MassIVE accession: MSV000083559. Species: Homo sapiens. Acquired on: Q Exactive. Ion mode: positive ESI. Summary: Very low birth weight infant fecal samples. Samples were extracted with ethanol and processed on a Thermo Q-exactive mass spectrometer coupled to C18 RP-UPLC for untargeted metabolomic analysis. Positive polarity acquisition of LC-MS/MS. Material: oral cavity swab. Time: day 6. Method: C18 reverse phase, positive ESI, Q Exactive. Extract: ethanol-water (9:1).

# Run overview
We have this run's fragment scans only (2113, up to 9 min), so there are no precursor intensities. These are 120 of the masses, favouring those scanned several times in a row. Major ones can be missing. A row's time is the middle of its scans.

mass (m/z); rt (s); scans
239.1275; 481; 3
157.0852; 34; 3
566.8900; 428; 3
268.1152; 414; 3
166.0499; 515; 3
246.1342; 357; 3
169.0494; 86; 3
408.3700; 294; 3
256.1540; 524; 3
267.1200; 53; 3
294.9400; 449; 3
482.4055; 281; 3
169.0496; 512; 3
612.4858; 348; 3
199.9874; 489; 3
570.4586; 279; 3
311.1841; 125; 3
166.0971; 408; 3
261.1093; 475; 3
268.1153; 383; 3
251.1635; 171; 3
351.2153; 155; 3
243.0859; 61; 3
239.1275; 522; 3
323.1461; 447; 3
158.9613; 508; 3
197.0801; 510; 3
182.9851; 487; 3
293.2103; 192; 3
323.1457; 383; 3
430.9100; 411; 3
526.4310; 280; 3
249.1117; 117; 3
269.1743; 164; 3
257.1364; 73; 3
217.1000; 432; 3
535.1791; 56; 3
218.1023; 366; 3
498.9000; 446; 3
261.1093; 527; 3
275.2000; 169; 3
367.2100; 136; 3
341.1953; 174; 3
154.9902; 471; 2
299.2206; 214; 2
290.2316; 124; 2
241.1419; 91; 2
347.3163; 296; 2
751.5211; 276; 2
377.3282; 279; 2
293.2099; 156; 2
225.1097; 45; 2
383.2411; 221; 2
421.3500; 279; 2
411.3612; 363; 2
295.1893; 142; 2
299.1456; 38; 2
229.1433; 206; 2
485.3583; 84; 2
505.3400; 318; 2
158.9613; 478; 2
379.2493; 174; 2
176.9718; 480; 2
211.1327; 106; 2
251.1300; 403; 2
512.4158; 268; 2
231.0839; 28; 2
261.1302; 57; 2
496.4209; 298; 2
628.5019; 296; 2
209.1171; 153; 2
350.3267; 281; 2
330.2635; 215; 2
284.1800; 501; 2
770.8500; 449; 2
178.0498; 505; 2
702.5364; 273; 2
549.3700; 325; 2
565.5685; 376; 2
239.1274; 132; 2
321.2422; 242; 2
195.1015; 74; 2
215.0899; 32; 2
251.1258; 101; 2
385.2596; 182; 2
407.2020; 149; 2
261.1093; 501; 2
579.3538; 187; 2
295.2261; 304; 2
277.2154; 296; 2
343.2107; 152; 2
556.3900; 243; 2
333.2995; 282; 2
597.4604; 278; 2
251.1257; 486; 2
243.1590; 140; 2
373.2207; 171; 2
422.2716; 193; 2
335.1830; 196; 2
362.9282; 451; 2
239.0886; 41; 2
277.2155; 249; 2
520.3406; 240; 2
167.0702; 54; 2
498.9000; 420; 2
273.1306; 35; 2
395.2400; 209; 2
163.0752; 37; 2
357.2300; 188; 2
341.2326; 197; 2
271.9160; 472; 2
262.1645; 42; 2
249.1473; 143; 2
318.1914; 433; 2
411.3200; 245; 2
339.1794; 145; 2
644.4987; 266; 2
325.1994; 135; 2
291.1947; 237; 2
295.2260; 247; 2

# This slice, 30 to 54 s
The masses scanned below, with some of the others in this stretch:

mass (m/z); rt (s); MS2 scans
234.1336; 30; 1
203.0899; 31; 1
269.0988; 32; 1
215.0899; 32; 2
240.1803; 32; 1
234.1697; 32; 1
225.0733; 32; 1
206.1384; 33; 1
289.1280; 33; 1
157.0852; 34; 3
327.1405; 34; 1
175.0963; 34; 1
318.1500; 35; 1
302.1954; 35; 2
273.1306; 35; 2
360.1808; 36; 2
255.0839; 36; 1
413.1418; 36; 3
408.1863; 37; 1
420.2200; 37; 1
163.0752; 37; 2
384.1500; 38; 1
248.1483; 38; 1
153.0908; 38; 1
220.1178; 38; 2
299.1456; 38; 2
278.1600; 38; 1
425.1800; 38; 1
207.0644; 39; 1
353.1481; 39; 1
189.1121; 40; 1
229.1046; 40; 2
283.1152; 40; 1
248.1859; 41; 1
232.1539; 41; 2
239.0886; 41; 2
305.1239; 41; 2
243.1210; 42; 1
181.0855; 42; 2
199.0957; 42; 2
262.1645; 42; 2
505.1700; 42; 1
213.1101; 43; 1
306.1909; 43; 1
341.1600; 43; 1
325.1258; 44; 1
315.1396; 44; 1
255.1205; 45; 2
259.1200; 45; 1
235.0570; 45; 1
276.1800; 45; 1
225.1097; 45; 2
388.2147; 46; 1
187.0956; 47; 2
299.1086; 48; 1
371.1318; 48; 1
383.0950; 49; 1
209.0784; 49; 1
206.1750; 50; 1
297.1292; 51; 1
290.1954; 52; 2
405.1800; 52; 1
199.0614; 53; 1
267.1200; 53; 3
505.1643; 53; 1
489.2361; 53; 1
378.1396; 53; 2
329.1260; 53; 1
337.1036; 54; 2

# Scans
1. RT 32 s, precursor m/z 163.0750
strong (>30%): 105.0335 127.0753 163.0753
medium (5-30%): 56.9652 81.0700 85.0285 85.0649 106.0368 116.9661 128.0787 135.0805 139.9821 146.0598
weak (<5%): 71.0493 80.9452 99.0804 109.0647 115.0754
C10H11O2+; most likely C10H10O2 as [M+H]+. No structure assigned.
Candidates for C10H10O2 [M+H]+, with the chance of each: Benzoylacetone, CC(=O)CC(=O)c1ccccc1 0.14; Allyl benzoate, C=CCOC(=O)c1ccccc1 0.10; none of these 0.76
Peak formulas, by exact mass: 71.0493 C4H7O+ (C6H4O lost); 81.0700 C6H9+ (C4H2O2 lost); 85.0285 C4H5O2+ (C6H6 lost); 105.0335 C7H5O+ (C3H6O lost); 163.0753 precursor

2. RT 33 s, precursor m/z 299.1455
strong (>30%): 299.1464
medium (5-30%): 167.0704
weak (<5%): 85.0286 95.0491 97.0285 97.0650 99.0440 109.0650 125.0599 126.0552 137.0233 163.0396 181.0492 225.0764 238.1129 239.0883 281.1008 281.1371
C13H24NaO6+; most likely C13H24O6 as [M+Na]+. No structure assigned. A better scan would help confirm this.
Peak formulas, by exact mass: 85.0286 C4H5O2+; 95.0491 C6H7O+; 97.0285 C5H5O2+; 97.0650 C6H9O+; 99.0440 C5H7O2+; 109.0650 C7H9O+; 125.0599 C7H9O2+; 137.0233 C7H5O3+; 239.0883 C10H16NaO5+ (C3H8O lost); 281.1371 C13H22NaO5+ (H2O lost); 299.1464 precursor

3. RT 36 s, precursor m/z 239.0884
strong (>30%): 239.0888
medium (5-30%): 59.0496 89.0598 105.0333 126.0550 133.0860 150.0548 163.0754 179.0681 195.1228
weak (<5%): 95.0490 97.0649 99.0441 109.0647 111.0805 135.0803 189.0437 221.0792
Ion formula probably C10H16NaO5+. A better scan would help confirm this.
Peak formulas, by exact mass: 59.0496 C3H7O+ (C7H9NaO4 lost); 89.0598 C4H9O2+ (C6H7NaO3 lost); 95.0490 C6H7O+ (C4H9NaO4 lost); 97.0649 C6H9O+ (C4H7NaO4 lost); 99.0441 C5H7O2+ (C5H9NaO3 lost); 105.0333 C7H5O+; 109.0647 C7H9O+ (C3H7NaO4 lost); 111.0805 C7H11O+ (C3H5NaO4 lost); 163.0754 C10H11O2+; 179.0681 C8H12NaO3+ (C2H4O2 lost); 221.0792 C10H14NaO4+ (H2O lost); 239.0888 precursor

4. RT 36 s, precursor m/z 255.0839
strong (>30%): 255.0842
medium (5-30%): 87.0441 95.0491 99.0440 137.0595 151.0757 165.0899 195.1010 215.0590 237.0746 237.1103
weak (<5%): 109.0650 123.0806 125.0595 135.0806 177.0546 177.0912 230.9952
Ion formula probably C10H16NaO6+.
Peak formulas, by exact mass: 87.0441 C4H7O2+ (C6H9NaO4 lost); 95.0491 C6H7O+ (C4H9NaO5 lost); 99.0440 C5H7O2+ (C5H9NaO4 lost); 109.0650 C7H9O+ (C3H7NaO5 lost); 125.0595 C7H9O2+ (C3H7NaO4 lost); 137.0595 C8H9O2+; 151.0757 C9H11O2+; 177.0546 C10H9O3+; 237.0746 C10H14NaO5+ (H2O lost); 255.0842 precursor

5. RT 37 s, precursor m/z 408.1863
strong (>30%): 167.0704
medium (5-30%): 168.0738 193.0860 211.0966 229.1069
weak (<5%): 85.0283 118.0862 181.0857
Tentatively COc1cc(CC(O)CO)cc(OC)c1OC1OC(CO)C(O)C(O)C1O or a related isomer (C17H26O10, [M+NH4]+).
Peak formulas, by exact mass: 167.0704 C9H11O3+; 193.0860 C11H13O3+; 211.0966 C11H15O4+ (C6H15NO6 lost); 229.1069 C11H17O5+ (C6H13NO5 lost)

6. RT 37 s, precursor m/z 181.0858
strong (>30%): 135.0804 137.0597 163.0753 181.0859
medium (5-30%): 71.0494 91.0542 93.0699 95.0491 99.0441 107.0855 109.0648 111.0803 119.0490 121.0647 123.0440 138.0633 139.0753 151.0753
Composition C10H13O3+; not identified further.
Peak formulas, by exact mass: 71.0494 C4H7O+ (C6H6O2 lost); 91.0542 C7H7+ (C3H6O3 lost); 93.0699 C7H9+ (C3H4O3 lost); 95.0491 C6H7O+ (C4H6O2 lost); 99.0441 C5H7O2+ (C5H6O lost); 107.0855 C8H11+ (C2H2O3 lost); 109.0648 C7H9O+ (C3H4O2 lost); 111.0803 C7H11O+ (C3H2O2 lost); 119.0490 C8H7O+ (C2H6O2 lost); 121.0647 C8H9O+ (C2H4O2 lost); 123.0440 C7H7O2+ (C3H6O lost); 137.0597 C8H9O2+ (C2H4O lost); 139.0753 C8H11O2+ (C2H2O lost); 151.0753 C9H11O2+ (CH2O lost); 163.0753 C10H11O2+ (H2O lost); 181.0859 precursor

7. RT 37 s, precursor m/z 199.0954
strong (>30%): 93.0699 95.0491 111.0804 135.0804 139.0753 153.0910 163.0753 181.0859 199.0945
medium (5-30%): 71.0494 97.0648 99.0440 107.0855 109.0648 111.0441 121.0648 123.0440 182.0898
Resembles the [M+H]+ spectrum of 7,8-dihydroxy-3,5,7-trimethyl-8,8a-dihydro-1H-isochromen-6(7H)-one (CC1=CC2=C(C)C(=O)C(C)(O)C(O)C2CO1, m/z 225.1121); the precursor differs by -C2H2. Likely C10H14O4, observed as [M+H]+. The scaffold is a hypothesis.
Peak formulas, by exact mass: 93.0699 C7H9+ (C3H6O4 lost); 95.0491 C6H7O+ (C4H8O3 lost); 97.0648 C6H9O+ (C4H6O3 lost); 107.0855 C8H11+ (C2H4O4 lost); 109.0648 C7H9O+ (C3H6O3 lost); 111.0804 C7H11O+ (C3H4O3 lost); 121.0648 C8H9O+ (C2H6O3 lost); 123.0440 C7H7O2+ (C3H8O2 lost); 139.0753 C8H11O2+ (C2H4O2 lost); 153.0910 C9H13O2+ (CH2O2 lost); 163.0753 C10H11O2+ (2 H2O lost); 181.0859 C10H13O3+ (H2O lost); 199.0945 precursor

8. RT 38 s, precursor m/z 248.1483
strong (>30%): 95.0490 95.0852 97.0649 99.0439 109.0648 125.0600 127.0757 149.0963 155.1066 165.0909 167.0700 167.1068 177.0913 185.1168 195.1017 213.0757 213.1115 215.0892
C11H22NO5+; most likely C11H18O5 as [M+NH4]+. No structure assigned.
Peak formulas, by exact mass: 95.0490 C6H7O+; 95.0852 C7H11+ (C4H11NO5 lost); 97.0649 C6H9O+ (C5H13NO4 lost); 99.0439 C5H7O2+ (C6H15NO3 lost); 109.0648 C7H9O+; 125.0600 C7H9O2+; 127.0757 C7H11O2+ (C4H11NO3 lost); 155.1066 C9H15O2+ (C2H7NO3 lost); 165.0909 C10H13O2+; 167.0700 C9H11O3+; 167.1068 C10H15O2+; 177.0913 C11H13O2+; 185.1168 C10H17O3+ (CH5NO2 lost); 195.1017 C11H15O3+ (2 H2O + NH3 lost); 213.1115 C11H17O4+ (H2O + NH3 lost)

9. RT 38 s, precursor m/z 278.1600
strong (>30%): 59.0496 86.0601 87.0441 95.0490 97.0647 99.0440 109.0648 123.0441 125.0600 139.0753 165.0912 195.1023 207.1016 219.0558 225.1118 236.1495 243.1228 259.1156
Ion formula probably C12H24NO6+. A better scan would help confirm this.
Peak formulas, by exact mass: 59.0496 C3H7O+; 87.0441 C4H7O2+ (C8H17NO4 lost); 95.0490 C6H7O+; 97.0647 C6H9O+ (C6H15NO5 lost); 99.0440 C5H7O2+ (C7H17NO4 lost); 109.0648 C7H9O+; 123.0441 C7H7O2+; 125.0600 C7H9O2+; 139.0753 C8H11O2+; 165.0912 C10H13O2+; 195.1023 C11H15O3+; 207.1016 C12H15O3+; 225.1118 C12H17O4+ (2 H2O + NH3 lost); 236.1495 C10H22NO5+ (C2H2O lost); 243.1228 C12H19O5+ (H2O + NH3 lost)

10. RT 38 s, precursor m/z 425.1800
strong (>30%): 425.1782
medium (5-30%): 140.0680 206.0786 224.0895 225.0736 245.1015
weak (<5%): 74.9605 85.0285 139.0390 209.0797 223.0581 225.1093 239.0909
C19H30NaO9+; most likely C19H30O9 as [M+Na]+. No structure assigned. This ion alone may not settle the call.
Peak formulas, by exact mass: 85.0285 C4H5O2+; 139.0390 C7H7O3+; 223.0581 C9H12NaO5+; 225.0736 C9H14NaO5+; 225.1093 C10H18NaO4+; 239.0909 C12H15O5+ (C7H15NaO4 lost); 245.1015 C11H17O6+ (C8H13NaO3 lost); 425.1782 precursor

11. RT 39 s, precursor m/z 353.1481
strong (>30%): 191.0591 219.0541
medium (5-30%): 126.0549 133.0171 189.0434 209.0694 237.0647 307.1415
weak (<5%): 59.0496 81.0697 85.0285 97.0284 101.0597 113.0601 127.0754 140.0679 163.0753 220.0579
Precursor loses CH2O2 to 307.1415. Candidate ion formulas, none certain: C12H25N4O6S+, score 0.17. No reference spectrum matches.

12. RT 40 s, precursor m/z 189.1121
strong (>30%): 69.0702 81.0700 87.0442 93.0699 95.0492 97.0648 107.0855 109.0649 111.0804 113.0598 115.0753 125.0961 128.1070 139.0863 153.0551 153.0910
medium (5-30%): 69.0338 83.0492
C9H17O4+; most likely C9H16O4 as [M+H]+. No structure assigned.
Peak formulas, by exact mass: 69.0338 C4H5O+ (C5H12O3 lost); 69.0702 C5H9+ (C4H8O4 lost); 81.0700 C6H9+ (C3H8O4 lost); 83.0492 C5H7O+ (C4H10O3 lost); 87.0442 C4H7O2+ (C5H10O2 lost); 93.0699 C7H9+; 95.0492 C6H7O+; 97.0648 C6H9O+ (C3H8O3 lost); 107.0855 C8H11+; 109.0649 C7H9O+; 111.0804 C7H11O+ (C2H6O3 lost); 113.0598 C6H9O2+ (C3H8O2 lost); 115.0753 C6H11O2+ (C3H6O2 lost); 153.0910 C9H13O2+ (2 H2O lost)

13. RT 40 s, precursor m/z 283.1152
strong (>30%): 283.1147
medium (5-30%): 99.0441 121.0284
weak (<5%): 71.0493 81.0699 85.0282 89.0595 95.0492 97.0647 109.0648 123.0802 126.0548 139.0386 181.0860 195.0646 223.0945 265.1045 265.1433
C12H20NaO6+; most likely C12H20O6 as [M+Na]+. No structure assigned.
Peak formulas, by exact mass: 71.0493 C4H7O+; 81.0699 C6H9+; 85.0282 C4H5O2+ (C8H15NaO4 lost); 89.0595 C4H9O2+ (C8H11NaO4 lost); 95.0492 C6H7O+ (C6H13NaO5 lost); 97.0647 C6H9O+ (C6H11NaO5 lost); 99.0441 C5H7O2+ (C7H13NaO4 lost); 109.0648 C7H9O+ (C5H11NaO5 lost); 121.0284 C7H5O2+; 139.0386 C7H7O3+; 181.0860 C10H13O3+; 195.0646 C10H11O4+; 223.0945 C10H16NaO4+ (C2H4O2 lost); 265.1045 C12H18NaO5+ (H2O lost); 283.1147 precursor

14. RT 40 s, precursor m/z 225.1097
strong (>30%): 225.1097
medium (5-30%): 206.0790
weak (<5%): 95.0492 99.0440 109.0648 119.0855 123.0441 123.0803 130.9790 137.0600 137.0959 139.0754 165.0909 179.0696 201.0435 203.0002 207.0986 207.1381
Ion formula probably C10H18NaO4+. A better scan would help confirm this.
Peak formulas, by exact mass: 95.0492 C6H7O+; 99.0440 C5H7O2+ (C5H11NaO2 lost); 109.0648 C7H9O+; 119.0855 C9H11+; 123.0441 C7H7O2+; 137.0600 C8H9O2+; 137.0959 C9H13O+; 139.0754 C8H11O2+; 165.0909 C10H13O2+; 207.0986 C10H16NaO3+ (H2O lost); 225.1097 precursor

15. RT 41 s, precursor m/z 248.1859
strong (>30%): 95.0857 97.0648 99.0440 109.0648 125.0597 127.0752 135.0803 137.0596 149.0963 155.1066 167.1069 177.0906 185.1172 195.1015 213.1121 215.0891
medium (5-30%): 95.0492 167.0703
Ion formula probably C12H26NO4+.
Peak formulas, by exact mass: 95.0492 C6H7O+; 95.0857 C7H11+; 97.0648 C6H9O+; 99.0440 C5H7O2+; 109.0648 C7H9O+; 125.0597 C7H9O2+; 127.0752 C7H11O2+; 155.1066 C9H15O2+; 167.1069 C10H15O2+; 185.1172 C10H17O3+

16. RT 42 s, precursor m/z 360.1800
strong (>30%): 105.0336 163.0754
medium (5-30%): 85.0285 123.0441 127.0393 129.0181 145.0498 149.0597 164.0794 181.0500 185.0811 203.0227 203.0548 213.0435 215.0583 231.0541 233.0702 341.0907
Ion formula probably C20H26NO5+.
Candidates for C20H22O5 [M+NH4]+, with the chance of each: Di(propylene glycol) dibenzoate, CC(COCC(C)OC(=O)c1ccccc1)OC(=O)c1ccccc1 0.18; 2-(2-benzoyloxypropoxy)propyl benzoate, CC(COC(=O)c1ccccc1)OCC(C)OC(=O)c1ccccc1 0.04; none of these 0.78
Peak formulas, by exact mass: 85.0285 C4H5O2+; 105.0336 C7H5O+; 123.0441 C7H7O2+; 127.0393 C6H7O3+; 129.0181 C5H5O4+; 145.0498 C6H9O4+; 149.0597 C9H9O2+; 163.0754 C10H11O2+ (C10H15NO3 lost); 181.0500 C9H9O4+ (C11H17NO lost); 185.0811 C9H13O4+ (C11H13NO lost); 213.0435 C12H7NO3+•; 215.0583 C12H9NO3+•; 231.0541 C12H9NO4+•

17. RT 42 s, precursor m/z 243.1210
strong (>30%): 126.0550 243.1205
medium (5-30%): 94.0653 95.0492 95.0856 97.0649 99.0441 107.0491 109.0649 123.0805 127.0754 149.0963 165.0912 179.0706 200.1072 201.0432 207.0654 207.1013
Ion formula probably C12H19O5+. A better scan would help confirm this.
Peak formulas, by exact mass: 95.0492 C6H7O+ (C6H12O4 lost); 95.0856 C7H11+ (C5H8O5 lost); 97.0649 C6H9O+ (C6H10O4 lost); 99.0441 C5H7O2+ (C7H12O3 lost); 107.0491 C7H7O+ (C5H12O4 lost); 109.0649 C7H9O+ (C5H10O4 lost); 127.0754 C7H11O2+ (C5H8O3 lost); 165.0912 C10H13O2+ (C2H6O3 lost); 179.0706 C10H11O3+; 207.1013 C12H15O3+ (2 H2O lost); 243.1205 precursor

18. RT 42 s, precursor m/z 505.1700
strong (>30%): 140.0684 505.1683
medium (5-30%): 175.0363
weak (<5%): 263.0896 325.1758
Ion formula probably C23H30NaO11+. A better scan would help confirm this.

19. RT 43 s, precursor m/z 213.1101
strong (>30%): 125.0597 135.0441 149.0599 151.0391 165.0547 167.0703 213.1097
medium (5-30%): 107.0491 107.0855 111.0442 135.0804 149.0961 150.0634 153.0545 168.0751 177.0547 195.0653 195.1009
Precursor loses H2O to 195.1009. No confident formula. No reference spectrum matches. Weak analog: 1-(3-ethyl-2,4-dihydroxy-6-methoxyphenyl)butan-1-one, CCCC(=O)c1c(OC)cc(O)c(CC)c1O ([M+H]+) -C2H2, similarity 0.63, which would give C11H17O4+.

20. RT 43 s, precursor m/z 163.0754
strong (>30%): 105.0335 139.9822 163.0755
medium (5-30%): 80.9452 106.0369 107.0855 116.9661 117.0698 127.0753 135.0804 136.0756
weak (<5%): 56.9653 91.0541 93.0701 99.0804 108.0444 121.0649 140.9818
Composition C10H11O2+; not identified further.
Candidates for C10H10O2 [M+H]+, with the chance of each: Allyl benzoate, C=CCOC(=O)c1ccccc1 0.48; Benzoylacetone, CC(=O)CC(=O)c1ccccc1 0.17; none of these 0.35
Peak formulas, by exact mass: 93.0701 C7H9+ (C3H2O2 lost); 105.0335 C7H5O+ (C3H6O lost); 107.0855 C8H11+ (C2O2 lost); 117.0698 C9H9+ (CH2O2 lost); 121.0649 C8H9O+ (C2H2O lost); 163.0755 precursor

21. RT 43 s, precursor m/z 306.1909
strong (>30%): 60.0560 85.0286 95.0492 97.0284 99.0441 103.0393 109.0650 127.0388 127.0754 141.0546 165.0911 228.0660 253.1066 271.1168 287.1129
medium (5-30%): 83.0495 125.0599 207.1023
Ion formula probably C14H28NO6+. A better scan would help confirm this.
Peak formulas, by exact mass: 83.0495 C5H7O+; 85.0286 C4H5O2+; 95.0492 C6H7O+; 97.0284 C5H5O2+; 99.0441 C5H7O2+; 103.0393 C4H7O3+; 109.0650 C7H9O+; 125.0599 C7H9O2+; 127.0388 C6H7O3+; 127.0754 C7H11O2+ (C7H17NO4 lost); 141.0546 C7H9O3+; 165.0911 C10H13O2+; 207.1023 C12H15O3+

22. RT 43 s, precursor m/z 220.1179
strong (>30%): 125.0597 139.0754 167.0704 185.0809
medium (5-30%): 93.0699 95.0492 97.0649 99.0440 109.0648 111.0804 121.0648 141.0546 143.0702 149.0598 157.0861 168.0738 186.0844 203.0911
C9H18NO5+; most likely C9H14O5 as [M+NH4]+. No structure assigned.
Peak formulas, by exact mass: 93.0699 C7H9+; 95.0492 C6H7O+; 97.0649 C6H9O+ (C3H9NO4 lost); 99.0440 C5H7O2+ (C4H11NO3 lost); 109.0648 C7H9O+; 111.0804 C7H11O+ (C2H7NO4 lost); 121.0648 C8H9O+; 125.0597 C7H9O2+; 139.0754 C8H11O2+; 141.0546 C7H9O3+; 143.0702 C7H11O3+ (C2H7NO2 lost); 149.0598 C9H9O2+; 157.0861 C8H13O3+ (CH5NO2 lost); 167.0704 C9H11O3+ (2 H2O + NH3 lost); 185.0809 C9H13O4+ (H2O + NH3 lost); 203.0911 C9H15O5+ (NH3 lost)

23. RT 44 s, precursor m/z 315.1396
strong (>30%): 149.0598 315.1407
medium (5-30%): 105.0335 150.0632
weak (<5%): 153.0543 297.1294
Candidate ion formulas, none certain: C10H23N2O9+, score 0.15. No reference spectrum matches.

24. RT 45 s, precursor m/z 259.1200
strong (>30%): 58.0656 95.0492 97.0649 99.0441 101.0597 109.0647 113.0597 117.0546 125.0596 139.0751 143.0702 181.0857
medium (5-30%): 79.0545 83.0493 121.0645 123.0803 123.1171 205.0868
Small ions: 123.1171 C9H15+, 79.0545 C6H7+, 58.0656 C3H8N+. Candidate ion formulas, none certain: C11H20N2O3P+, score 0.12. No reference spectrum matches.

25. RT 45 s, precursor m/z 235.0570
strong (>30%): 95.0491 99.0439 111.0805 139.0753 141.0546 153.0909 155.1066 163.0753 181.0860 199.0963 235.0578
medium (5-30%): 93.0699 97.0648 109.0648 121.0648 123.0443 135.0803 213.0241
Ion formula probably C10H12NaO5+. This ion alone may not settle the call.
Peak formulas, by exact mass: 93.0699 C7H9+ (C3H3NaO5 lost); 95.0491 C6H7O+ (C4H5NaO4 lost); 97.0648 C6H9O+ (C4H3NaO4 lost); 99.0439 C5H7O2+ (C5H5NaO3 lost); 109.0648 C7H9O+ (C3H3NaO4 lost); 111.0805 C7H11O+ (C3HNaO4 lost); 121.0648 C8H9O+ (C2H3NaO4 lost); 123.0443 C7H7O2+ (C3H5NaO3 lost); 139.0753 C8H11O2+ (C2HNaO3 lost); 141.0546 C7H9O3+ (C3H3NaO2 lost); 235.0578 precursor

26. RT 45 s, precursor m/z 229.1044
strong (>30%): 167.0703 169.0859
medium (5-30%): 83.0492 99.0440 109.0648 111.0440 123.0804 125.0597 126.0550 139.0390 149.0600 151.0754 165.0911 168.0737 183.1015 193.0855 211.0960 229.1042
Composition C9H18NaO5+; not identified further. A better scan would help confirm this.

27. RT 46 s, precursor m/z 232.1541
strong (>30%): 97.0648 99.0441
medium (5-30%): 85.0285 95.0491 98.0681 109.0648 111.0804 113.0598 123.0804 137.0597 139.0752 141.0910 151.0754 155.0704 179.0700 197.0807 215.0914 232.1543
C11H22NO4+; most likely C11H18O4 as [M+NH4]+. No structure assigned.
Peak formulas, by exact mass: 85.0285 C4H5O2+ (C7H17NO2 lost); 95.0491 C6H7O+; 97.0648 C6H9O+ (C5H13NO3 lost); 99.0441 C5H7O2+ (C6H15NO2 lost); 109.0648 C7H9O+; 111.0804 C7H11O+ (C4H11NO3 lost); 113.0598 C6H9O2+ (C5H13NO2 lost); 137.0597 C8H9O2+; 139.0752 C8H11O2+; 141.0910 C8H13O2+ (C3H9NO2 lost); 151.0754 C9H11O2+; 155.0704 C8H11O3+; 232.1543 precursor

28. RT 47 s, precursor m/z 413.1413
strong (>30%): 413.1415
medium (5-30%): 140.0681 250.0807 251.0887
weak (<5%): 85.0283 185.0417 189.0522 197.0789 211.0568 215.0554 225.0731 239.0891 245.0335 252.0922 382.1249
Appears at about the same time as scan 5, and the two masses fit one molecule, C17H26O10, as [M+NH4]+ there and [M+Na]+ here. The ion is then C17H26NaO10+.
Candidates for C17H26O10 [M+Na]+, with the chance of each: COc1cc(CC(O)CO)cc(OC)c1OC1OC(CO)C(O)C(O)C1O 0.48; none of these 0.52
Peak formulas, by exact mass: 85.0283 C4H5O2+; 185.0417 C6H10NaO5+; 189.0522 C9H10NaO3+; 197.0789 C8H14NaO4+; 215.0554 C9H11O6+ (C8H15NaO4 lost); 225.0731 C9H14NaO5+ (C8H12O5 lost); 239.0891 C10H16NaO5+ (C7H10O5 lost); 250.0807 C11H15NaO5+•; 251.0887 C11H16NaO5+ (C6H10O5 lost); 413.1415 precursor

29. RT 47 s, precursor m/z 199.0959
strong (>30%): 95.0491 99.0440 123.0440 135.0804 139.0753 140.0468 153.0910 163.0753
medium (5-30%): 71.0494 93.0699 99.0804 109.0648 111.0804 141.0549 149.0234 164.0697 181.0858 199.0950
Composition C10H15O4+; not identified further.
Peak formulas, by exact mass: 71.0494 C4H7O+ (C6H8O3 lost); 93.0699 C7H9+ (C3H6O4 lost); 95.0491 C6H7O+ (C4H8O3 lost); 99.0440 C5H7O2+ (C5H8O2 lost); 99.0804 C6H11O+ (C4H4O3 lost); 109.0648 C7H9O+ (C3H6O3 lost); 111.0804 C7H11O+ (C3H4O3 lost); 123.0440 C7H7O2+ (C3H8O2 lost); 139.0753 C8H11O2+ (C2H4O2 lost); 140.0468 C7H8O3+•; 141.0549 C7H9O3+ (C3H6O lost); 153.0910 C9H13O2+ (CH2O2 lost); 163.0753 C10H11O2+ (2 H2O lost); 181.0858 C10H13O3+ (H2O lost); 199.0950 precursor

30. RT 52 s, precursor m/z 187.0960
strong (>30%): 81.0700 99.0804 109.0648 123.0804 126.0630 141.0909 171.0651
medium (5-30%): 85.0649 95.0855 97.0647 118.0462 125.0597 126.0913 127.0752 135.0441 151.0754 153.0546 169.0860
C9H15O4+; most likely C9H14O4 as [M+H]+. No structure assigned.
Peak formulas, by exact mass: 81.0700 C6H9+ (C3H6O4 lost); 85.0649 C5H9O+ (C4H6O3 lost); 95.0855 C7H11+ (C2H4O4 lost); 97.0647 C6H9O+ (C3H6O3 lost); 99.0804 C6H11O+ (C3H4O3 lost); 109.0648 C7H9O+ (C2H6O3 lost); 125.0597 C7H9O2+ (C2H6O2 lost); 127.0752 C7H11O2+ (C2H4O2 lost); 135.0441 C8H7O2+; 141.0909 C8H13O2+ (CH2O2 lost); 151.0754 C9H11O2+ (2 H2O lost); 153.0546 C8H9O3+; 169.0860 C9H13O3+ (H2O lost); 171.0651 C8H11O4+ (CH4 lost)

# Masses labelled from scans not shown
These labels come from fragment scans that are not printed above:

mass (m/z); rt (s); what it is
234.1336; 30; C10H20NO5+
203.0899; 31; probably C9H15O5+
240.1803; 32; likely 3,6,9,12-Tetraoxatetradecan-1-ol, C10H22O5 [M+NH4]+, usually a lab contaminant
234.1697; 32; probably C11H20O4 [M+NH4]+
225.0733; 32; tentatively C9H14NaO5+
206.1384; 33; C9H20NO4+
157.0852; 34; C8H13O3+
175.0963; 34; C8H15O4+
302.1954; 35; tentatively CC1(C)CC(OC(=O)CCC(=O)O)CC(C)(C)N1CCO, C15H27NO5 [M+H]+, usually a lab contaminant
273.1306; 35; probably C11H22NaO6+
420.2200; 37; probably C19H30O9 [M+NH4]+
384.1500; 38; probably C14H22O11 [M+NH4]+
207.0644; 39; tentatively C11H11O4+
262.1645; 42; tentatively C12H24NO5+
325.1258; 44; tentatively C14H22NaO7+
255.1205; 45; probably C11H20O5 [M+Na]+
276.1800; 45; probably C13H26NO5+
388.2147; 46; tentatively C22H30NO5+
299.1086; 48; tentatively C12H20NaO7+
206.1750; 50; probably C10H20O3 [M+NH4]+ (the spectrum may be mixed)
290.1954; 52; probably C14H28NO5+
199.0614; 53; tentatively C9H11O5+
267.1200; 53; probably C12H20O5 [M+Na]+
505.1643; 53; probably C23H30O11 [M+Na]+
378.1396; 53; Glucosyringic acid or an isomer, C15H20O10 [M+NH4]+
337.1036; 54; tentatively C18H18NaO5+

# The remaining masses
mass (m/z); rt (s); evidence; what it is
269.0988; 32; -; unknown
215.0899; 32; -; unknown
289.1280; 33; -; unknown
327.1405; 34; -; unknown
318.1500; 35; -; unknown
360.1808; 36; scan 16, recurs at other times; tentatively C20H26NO5+ (perhaps background, or a peak's tail)
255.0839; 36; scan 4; tentatively C10H16NaO6+
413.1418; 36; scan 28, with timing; probably [M+Na]+ of the molecule that gives 408.1863 (tentatively COc1cc(CC(O)CO)cc(OC)c1OC1OC(CO)C(O)C(O)C1O or an isomer)
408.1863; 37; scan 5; tentatively COc1cc(CC(O)CO)cc(OC)c1OC1OC(CO)C(O)C(O)C1O or an isomer, C17H26O10 [M+NH4]+
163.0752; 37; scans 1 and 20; probably C10H10O2 [M+H]+
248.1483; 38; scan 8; probably C11H18O5 [M+NH4]+
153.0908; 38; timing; probably [M+H-2H2O]+ of the molecule that gives 189.1121 (C9H16O4)
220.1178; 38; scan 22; probably C9H14O5 [M+NH4]+
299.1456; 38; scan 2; probably C13H24O6 [M+Na]+
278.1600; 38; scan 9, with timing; probably [M+NH4]+ of the molecule that gives 283.1152 (C12H20O6)
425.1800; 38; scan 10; probably C19H30O9 [M+Na]+
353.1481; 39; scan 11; unknown
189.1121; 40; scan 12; probably C9H16O4 [M+H]+
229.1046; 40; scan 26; probably C9H18NaO5+
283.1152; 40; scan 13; probably C12H20O6 [M+Na]+
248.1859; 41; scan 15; tentatively C12H26NO4+
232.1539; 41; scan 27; probably C11H18O4 [M+NH4]+
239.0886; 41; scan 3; tentatively C10H16NaO5+
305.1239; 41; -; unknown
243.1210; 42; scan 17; tentatively C12H19O5+
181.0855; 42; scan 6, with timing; probably [M+H-H2O]+ of the molecule that gives 199.0957 (C10H14O4)
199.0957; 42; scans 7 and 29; probably C10H14O4 [M+H]+
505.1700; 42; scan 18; tentatively C23H30NaO11+
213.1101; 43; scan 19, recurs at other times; unknown (perhaps background, or a peak's tail)
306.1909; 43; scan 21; tentatively C14H28NO6+
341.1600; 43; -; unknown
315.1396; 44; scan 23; unknown
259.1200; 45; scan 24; unknown
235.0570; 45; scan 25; tentatively C10H12NaO5+
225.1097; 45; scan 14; tentatively C10H18NaO4+
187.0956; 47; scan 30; probably C9H14O4 [M+H]+
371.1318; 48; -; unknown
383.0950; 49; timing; probably [M+Na]+ of the molecule that gives 378.1396 (Glucosyringic acid or an isomer)
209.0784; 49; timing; probably [M+Na]+ of the molecule that gives 187.0956 (C9H14O4)
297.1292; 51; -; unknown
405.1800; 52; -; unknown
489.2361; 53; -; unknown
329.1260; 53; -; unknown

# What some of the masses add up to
- At 37 s, 2 masses probably come from one molecule, tentatively COc1cc(CC(O)CO)cc(OC)c1OC1OC(CO)C(O)C(O)C1O or an isomer (C17H26O10): 408.1863 [M+NH4]+ and 413.1418 [M+Na]+.
- At 40 s, 2 masses probably come from one molecule, C9H16O4: 189.1121 [M+H]+ and 153.0908 [M+H-2H2O]+.
- At 40 s, 2 masses probably come from one molecule, C12H20O6: 283.1152 [M+Na]+ and 278.1600 [M+NH4]+.
- At 42 s, 2 masses probably come from one molecule, C10H14O4: 199.0957 [M+H]+ and 181.0855 [M+H-H2O]+.
- At 47 s, 2 masses probably come from one molecule, C9H14O4: 187.0956 [M+H]+ and 209.0784 [M+Na]+.
- At 53 s, 2 masses probably come from one molecule, Glucosyringic acid or an isomer (C15H20O10): 378.1396 [M+NH4]+ and 383.0950 [M+Na]+.